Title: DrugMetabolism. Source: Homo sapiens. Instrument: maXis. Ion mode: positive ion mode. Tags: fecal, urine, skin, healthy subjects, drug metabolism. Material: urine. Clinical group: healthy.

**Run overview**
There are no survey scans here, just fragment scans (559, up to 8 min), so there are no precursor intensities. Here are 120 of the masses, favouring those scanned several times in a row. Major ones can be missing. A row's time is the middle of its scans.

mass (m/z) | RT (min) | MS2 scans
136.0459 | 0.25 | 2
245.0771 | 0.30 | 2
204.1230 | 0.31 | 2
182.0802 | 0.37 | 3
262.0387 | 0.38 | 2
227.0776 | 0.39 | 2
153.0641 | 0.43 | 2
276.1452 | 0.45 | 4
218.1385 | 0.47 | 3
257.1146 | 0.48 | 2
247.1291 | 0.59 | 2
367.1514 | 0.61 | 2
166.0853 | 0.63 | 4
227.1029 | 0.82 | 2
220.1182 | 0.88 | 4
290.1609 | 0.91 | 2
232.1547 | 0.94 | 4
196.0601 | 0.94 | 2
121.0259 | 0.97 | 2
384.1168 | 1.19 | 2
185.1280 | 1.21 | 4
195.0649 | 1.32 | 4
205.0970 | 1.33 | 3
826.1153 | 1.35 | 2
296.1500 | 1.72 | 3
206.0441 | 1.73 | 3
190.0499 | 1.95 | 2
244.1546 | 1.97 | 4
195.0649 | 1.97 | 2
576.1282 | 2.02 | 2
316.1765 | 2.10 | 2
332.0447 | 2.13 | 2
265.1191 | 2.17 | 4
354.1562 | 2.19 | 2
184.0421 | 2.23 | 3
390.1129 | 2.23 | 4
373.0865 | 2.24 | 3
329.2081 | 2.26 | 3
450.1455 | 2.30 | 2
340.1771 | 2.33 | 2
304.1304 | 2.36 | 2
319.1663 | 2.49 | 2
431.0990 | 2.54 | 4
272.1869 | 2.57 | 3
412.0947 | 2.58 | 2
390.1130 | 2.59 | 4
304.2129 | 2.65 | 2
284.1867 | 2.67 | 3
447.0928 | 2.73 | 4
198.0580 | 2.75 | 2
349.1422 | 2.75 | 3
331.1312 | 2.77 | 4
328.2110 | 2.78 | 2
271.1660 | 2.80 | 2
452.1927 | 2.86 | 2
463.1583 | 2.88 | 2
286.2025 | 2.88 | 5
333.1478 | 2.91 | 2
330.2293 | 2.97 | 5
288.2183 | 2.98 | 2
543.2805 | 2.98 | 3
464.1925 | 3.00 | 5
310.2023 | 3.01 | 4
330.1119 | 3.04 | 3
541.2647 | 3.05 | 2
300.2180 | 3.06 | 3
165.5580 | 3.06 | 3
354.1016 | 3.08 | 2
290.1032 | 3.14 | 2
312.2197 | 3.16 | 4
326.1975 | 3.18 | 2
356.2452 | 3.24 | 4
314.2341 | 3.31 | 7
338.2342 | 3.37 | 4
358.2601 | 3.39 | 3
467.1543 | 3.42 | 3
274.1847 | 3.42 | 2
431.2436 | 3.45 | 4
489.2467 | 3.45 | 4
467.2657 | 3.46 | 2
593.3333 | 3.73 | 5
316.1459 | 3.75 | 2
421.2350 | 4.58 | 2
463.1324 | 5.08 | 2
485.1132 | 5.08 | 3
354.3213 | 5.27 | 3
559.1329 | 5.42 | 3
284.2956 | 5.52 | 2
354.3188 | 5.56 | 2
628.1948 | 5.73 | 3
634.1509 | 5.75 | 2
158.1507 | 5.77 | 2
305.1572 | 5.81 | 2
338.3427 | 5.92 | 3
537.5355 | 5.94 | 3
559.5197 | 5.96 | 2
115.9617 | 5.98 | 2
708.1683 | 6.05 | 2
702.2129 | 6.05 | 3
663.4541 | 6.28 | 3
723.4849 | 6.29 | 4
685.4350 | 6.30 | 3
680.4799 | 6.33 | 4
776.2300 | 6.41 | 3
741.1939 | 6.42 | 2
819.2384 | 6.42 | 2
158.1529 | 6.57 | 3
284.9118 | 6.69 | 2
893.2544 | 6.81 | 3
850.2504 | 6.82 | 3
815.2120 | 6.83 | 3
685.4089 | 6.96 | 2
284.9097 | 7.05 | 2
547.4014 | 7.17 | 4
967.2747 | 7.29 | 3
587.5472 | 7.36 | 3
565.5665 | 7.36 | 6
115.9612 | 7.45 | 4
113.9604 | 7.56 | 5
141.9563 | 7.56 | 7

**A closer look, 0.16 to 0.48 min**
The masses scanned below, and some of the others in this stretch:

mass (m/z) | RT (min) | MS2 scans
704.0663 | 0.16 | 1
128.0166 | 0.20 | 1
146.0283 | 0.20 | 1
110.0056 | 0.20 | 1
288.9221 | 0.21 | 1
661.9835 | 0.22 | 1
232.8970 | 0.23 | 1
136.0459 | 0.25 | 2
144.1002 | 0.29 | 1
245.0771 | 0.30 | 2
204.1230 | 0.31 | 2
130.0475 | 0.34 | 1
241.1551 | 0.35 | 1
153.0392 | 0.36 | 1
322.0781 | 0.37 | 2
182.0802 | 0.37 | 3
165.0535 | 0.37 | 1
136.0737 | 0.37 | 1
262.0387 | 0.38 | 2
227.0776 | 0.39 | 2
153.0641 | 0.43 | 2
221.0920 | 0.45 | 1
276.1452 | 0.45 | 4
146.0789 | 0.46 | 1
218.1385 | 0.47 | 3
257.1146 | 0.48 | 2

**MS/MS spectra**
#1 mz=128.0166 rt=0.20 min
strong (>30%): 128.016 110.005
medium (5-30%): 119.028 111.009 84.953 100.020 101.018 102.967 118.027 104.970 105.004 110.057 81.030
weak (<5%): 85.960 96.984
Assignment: The ion is C5H6NOS+. A better scan would help confirm this.

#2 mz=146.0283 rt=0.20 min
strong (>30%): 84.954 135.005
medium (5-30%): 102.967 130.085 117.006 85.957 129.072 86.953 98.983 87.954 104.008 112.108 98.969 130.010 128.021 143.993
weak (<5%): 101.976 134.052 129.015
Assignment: Best ion formula, uncertain: C5H8NO2S+. Another ion of the same compound would help confirm this. Much of the strong signal is not assigned to this ion.

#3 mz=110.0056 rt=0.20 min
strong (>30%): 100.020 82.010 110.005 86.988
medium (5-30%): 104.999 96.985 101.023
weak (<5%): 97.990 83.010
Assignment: The ion is C5H4NS+. Another ion of the same compound would help confirm this. Much of the strong signal is not assigned to this ion.

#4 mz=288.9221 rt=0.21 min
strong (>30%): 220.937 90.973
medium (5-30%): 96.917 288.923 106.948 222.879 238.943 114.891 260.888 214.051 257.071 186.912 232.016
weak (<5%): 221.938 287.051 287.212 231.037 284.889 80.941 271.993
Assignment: Reads as inorganic or metal-containing ion. A better scan would help confirm this.

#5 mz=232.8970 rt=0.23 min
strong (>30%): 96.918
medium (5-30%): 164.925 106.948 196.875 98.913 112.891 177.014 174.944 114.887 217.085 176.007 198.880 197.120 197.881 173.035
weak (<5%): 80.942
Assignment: Reads as inorganic or metal-containing ion.

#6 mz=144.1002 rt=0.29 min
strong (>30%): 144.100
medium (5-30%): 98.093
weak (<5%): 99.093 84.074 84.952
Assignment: Best ion formula, uncertain: C7H14NO2+. Possibly formed in the source.

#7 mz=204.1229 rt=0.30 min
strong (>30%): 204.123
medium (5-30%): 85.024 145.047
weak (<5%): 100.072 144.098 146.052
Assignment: The ion is C9H18NO4+.

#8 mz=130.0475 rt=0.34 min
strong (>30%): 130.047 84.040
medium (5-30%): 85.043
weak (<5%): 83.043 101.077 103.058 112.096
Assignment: The ion is C3H9NNaO3+. A better scan would help confirm this.
Peak assignments:
- 130.047 = C3H9NNaO3+ precursor
- 84.040 = C2H7NNaO+ (CH2O2 lost)

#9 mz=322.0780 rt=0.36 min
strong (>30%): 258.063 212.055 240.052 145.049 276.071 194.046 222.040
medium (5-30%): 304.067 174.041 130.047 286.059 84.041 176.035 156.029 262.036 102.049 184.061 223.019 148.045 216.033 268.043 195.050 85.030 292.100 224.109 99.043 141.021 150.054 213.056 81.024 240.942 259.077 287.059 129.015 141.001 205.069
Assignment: Ion C11H16NO10+, likely [M+H]+ of C11H15NO10; structure open. Likely class: Carboxylic acids and derivatives. A better scan would help confirm this.
Peak assignments:
- 304.067 = C11H14NO9+ (H2O lost)
- 276.071 = C10H14NO8+ (CH2O2 lost)
- 268.043 = C11H10NO7+ (3 H2O lost)
- 240.052 = C10H10NO6+
- 222.040 = C10H8NO5+
- 216.033 = C4H10NO9+
- 212.055 = C9H10NO5+
- 205.069 = C8H13O6+
- 184.061 = C8H10NO4+
- 176.035 = C9H6NO3+
- 156.029 = C6H6NO4+
- 150.054 = C8H8NO2+
- 145.049 = C6H9O4+
- 99.043 = C5H7O2+
Chance of each structure for C11H15NO10 [M+H]+:
- O=C(O)CCC(NC(=O)CC(O)(CC(=O)O)C(=O)O)C(=O)O: 30%
- O=C(O)CCC(NC(=O)C(O)(CC(=O)O)CC(=O)O)C(=O)O: 9%
- NC(CCC(=O)O)C(=O)OC(CC(=O)O)(CC(=O)O)C(=O)O: 5%
- other: 56%

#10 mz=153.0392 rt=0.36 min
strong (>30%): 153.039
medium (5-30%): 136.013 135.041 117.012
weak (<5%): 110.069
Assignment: Best ion formula, uncertain: C4H9O6+. Another ion of the same compound would help confirm this.

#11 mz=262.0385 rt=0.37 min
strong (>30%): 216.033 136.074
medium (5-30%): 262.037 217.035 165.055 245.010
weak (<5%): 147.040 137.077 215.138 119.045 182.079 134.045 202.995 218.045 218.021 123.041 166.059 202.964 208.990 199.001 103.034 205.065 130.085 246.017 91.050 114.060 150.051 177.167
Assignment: [M+H]+ of C9H11NO6S, probably tyrosine O-sulfate, NC(Cc1ccc(OS(=O)(=O)O)cc1)C(=O)O. Likely class: Carboxylic acids and derivatives.
Peak assignments:
- 262.037 = C9H12NO6S+ precursor
- 245.010 = C9H9O6S+ (NH3 lost)
- 216.033 = C8H10NO4S+ (CH2O2 lost)
- 165.055 = C9H9O3+ (H3NO3S lost)
- 136.074 = C8H10NO+ tyrosine immonium
Chance of each structure for C9H11NO6S [M+H]+:
- tyrosine O-sulfate, NC(Cc1ccc(OS(=O)(=O)O)cc1)C(=O)O: 73%
- other: 27%

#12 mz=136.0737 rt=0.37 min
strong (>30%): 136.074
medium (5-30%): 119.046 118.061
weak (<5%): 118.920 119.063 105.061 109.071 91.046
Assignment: Best ion formula, uncertain: C6H11NNaO+. A better scan would help confirm this.

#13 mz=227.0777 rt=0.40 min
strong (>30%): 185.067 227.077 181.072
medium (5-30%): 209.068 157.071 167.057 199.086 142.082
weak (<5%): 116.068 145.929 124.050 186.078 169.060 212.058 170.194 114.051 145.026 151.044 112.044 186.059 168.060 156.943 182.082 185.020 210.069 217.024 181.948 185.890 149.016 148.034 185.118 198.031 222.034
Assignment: [M+H]+ of C8H10N4O4, probably 5-Acetylamino-6-formylamino-3-methyluracil, CC(=O)Nc1c(NC=O)[nH]c(=O)n(C)c1=O. Likely class: Organonitrogen compounds.
Peak assignments:
- 227.077 = C8H11N4O4+ precursor
- 209.068 = C8H9N4O3+ (H2O lost)
- 185.067 = C6H9N4O3+ (C2H2O lost)
- 181.072 = C7H9N4O2+ (CH2O2 lost)
- 167.057 = C6H7N4O2+ (C2H4O2 lost)
- 157.071 = C5H9N4O2+ (C3H2O2 lost)
Chance of each structure for C8H10N4O4 [M+H]+:
- 5-Acetylamino-6-formylamino-3-methyluracil, CC(=O)Nc1c(NC=O)[nH]c(=O)n(C)c1=O: 78%
- other: 22%

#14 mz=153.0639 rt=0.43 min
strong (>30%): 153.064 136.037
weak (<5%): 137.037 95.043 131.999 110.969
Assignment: Best ion formula, uncertain: C5H10N2NaO2+. A better scan would help confirm this.
Peak assignments:
- 153.064 = C5H10N2NaO2+ precursor
- 136.037 = C5H7NNaO2+ (NH3 lost)

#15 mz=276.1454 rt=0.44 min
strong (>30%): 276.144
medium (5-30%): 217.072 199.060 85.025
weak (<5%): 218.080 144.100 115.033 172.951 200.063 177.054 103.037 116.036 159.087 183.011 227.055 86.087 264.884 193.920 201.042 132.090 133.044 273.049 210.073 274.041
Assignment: Best ion formula, uncertain: C12H22NO6+.

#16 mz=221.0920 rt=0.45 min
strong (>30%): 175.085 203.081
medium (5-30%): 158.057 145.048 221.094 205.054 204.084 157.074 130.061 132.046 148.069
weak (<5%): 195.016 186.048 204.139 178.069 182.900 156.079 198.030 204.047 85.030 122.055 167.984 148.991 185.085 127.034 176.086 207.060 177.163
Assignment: Ion C11H13N2O3+, likely [M+H]+ of C11H12N2O3; structure open. A better scan would help confirm this.
Peak assignments:
- 203.081 = C11H11N2O2+ (H2O lost)
- 175.085 = C10H11N2O+ (CH2O2 lost)
- 157.074 = C10H9N2+ (CH2O2 + H2O lost)
Chance of each structure for C11H12N2O3 [M+H]+:
- Oxindolylalanine, NC(CC1C(=O)Nc2ccccc21)C(=O)O: 34%
- 2-amino-3-(3-hydroxyindol-3-yl)propanoic acid, NC(CC1(O)C=Nc2ccccc21)C(=O)O: 5%
- O=CC1CC2(O)c3ccccc3NC2(O)N1: 3%
- other: 58%

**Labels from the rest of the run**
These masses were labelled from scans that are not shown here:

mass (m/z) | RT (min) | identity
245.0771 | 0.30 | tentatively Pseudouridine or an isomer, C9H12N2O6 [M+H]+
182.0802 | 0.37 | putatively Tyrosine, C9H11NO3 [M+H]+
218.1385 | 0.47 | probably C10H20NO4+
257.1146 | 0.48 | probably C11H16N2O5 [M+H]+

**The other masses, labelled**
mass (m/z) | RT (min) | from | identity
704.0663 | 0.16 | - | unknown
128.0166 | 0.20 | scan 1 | probably C5H6NOS+
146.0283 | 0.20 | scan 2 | tentatively C5H8NO2S+ (the spectrum may be mixed)
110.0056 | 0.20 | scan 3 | probably C5H4NS+ (the spectrum may be mixed)
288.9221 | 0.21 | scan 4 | probably an inorganic or metal-containing ion
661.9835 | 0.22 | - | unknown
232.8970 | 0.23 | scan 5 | probably an inorganic or metal-containing ion
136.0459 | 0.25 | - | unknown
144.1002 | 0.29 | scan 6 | tentatively C7H14NO2+
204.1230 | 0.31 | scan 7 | probably C9H18NO4+
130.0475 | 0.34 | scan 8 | probably C3H9NNaO3+
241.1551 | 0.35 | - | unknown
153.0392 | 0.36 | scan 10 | tentatively C4H9O6+
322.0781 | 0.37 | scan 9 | probably C11H15NO10 [M+H]+
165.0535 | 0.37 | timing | probably [M+H-NH3]+ of the molecule that gives 182.0802 (putatively Tyrosine)
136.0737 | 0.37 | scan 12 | tentatively C6H11NNaO+
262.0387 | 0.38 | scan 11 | likely tyrosine O-sulfate, C9H11NO6S [M+H]+
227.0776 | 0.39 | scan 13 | likely 5-Acetylamino-6-formylamino-3-methyluracil, C8H10N4O4 [M+H]+
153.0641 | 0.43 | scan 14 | tentatively C5H10N2NaO2+
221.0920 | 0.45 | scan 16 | probably C11H12N2O3 [M+H]+
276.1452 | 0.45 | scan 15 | tentatively C12H22NO6+
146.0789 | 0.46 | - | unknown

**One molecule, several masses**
- At 0.37 min, 2 masses probably come from one molecule, putatively Tyrosine (C9H11NO3): 182.0802 [M+H]+ and 165.0535 [M+H-NH3]+.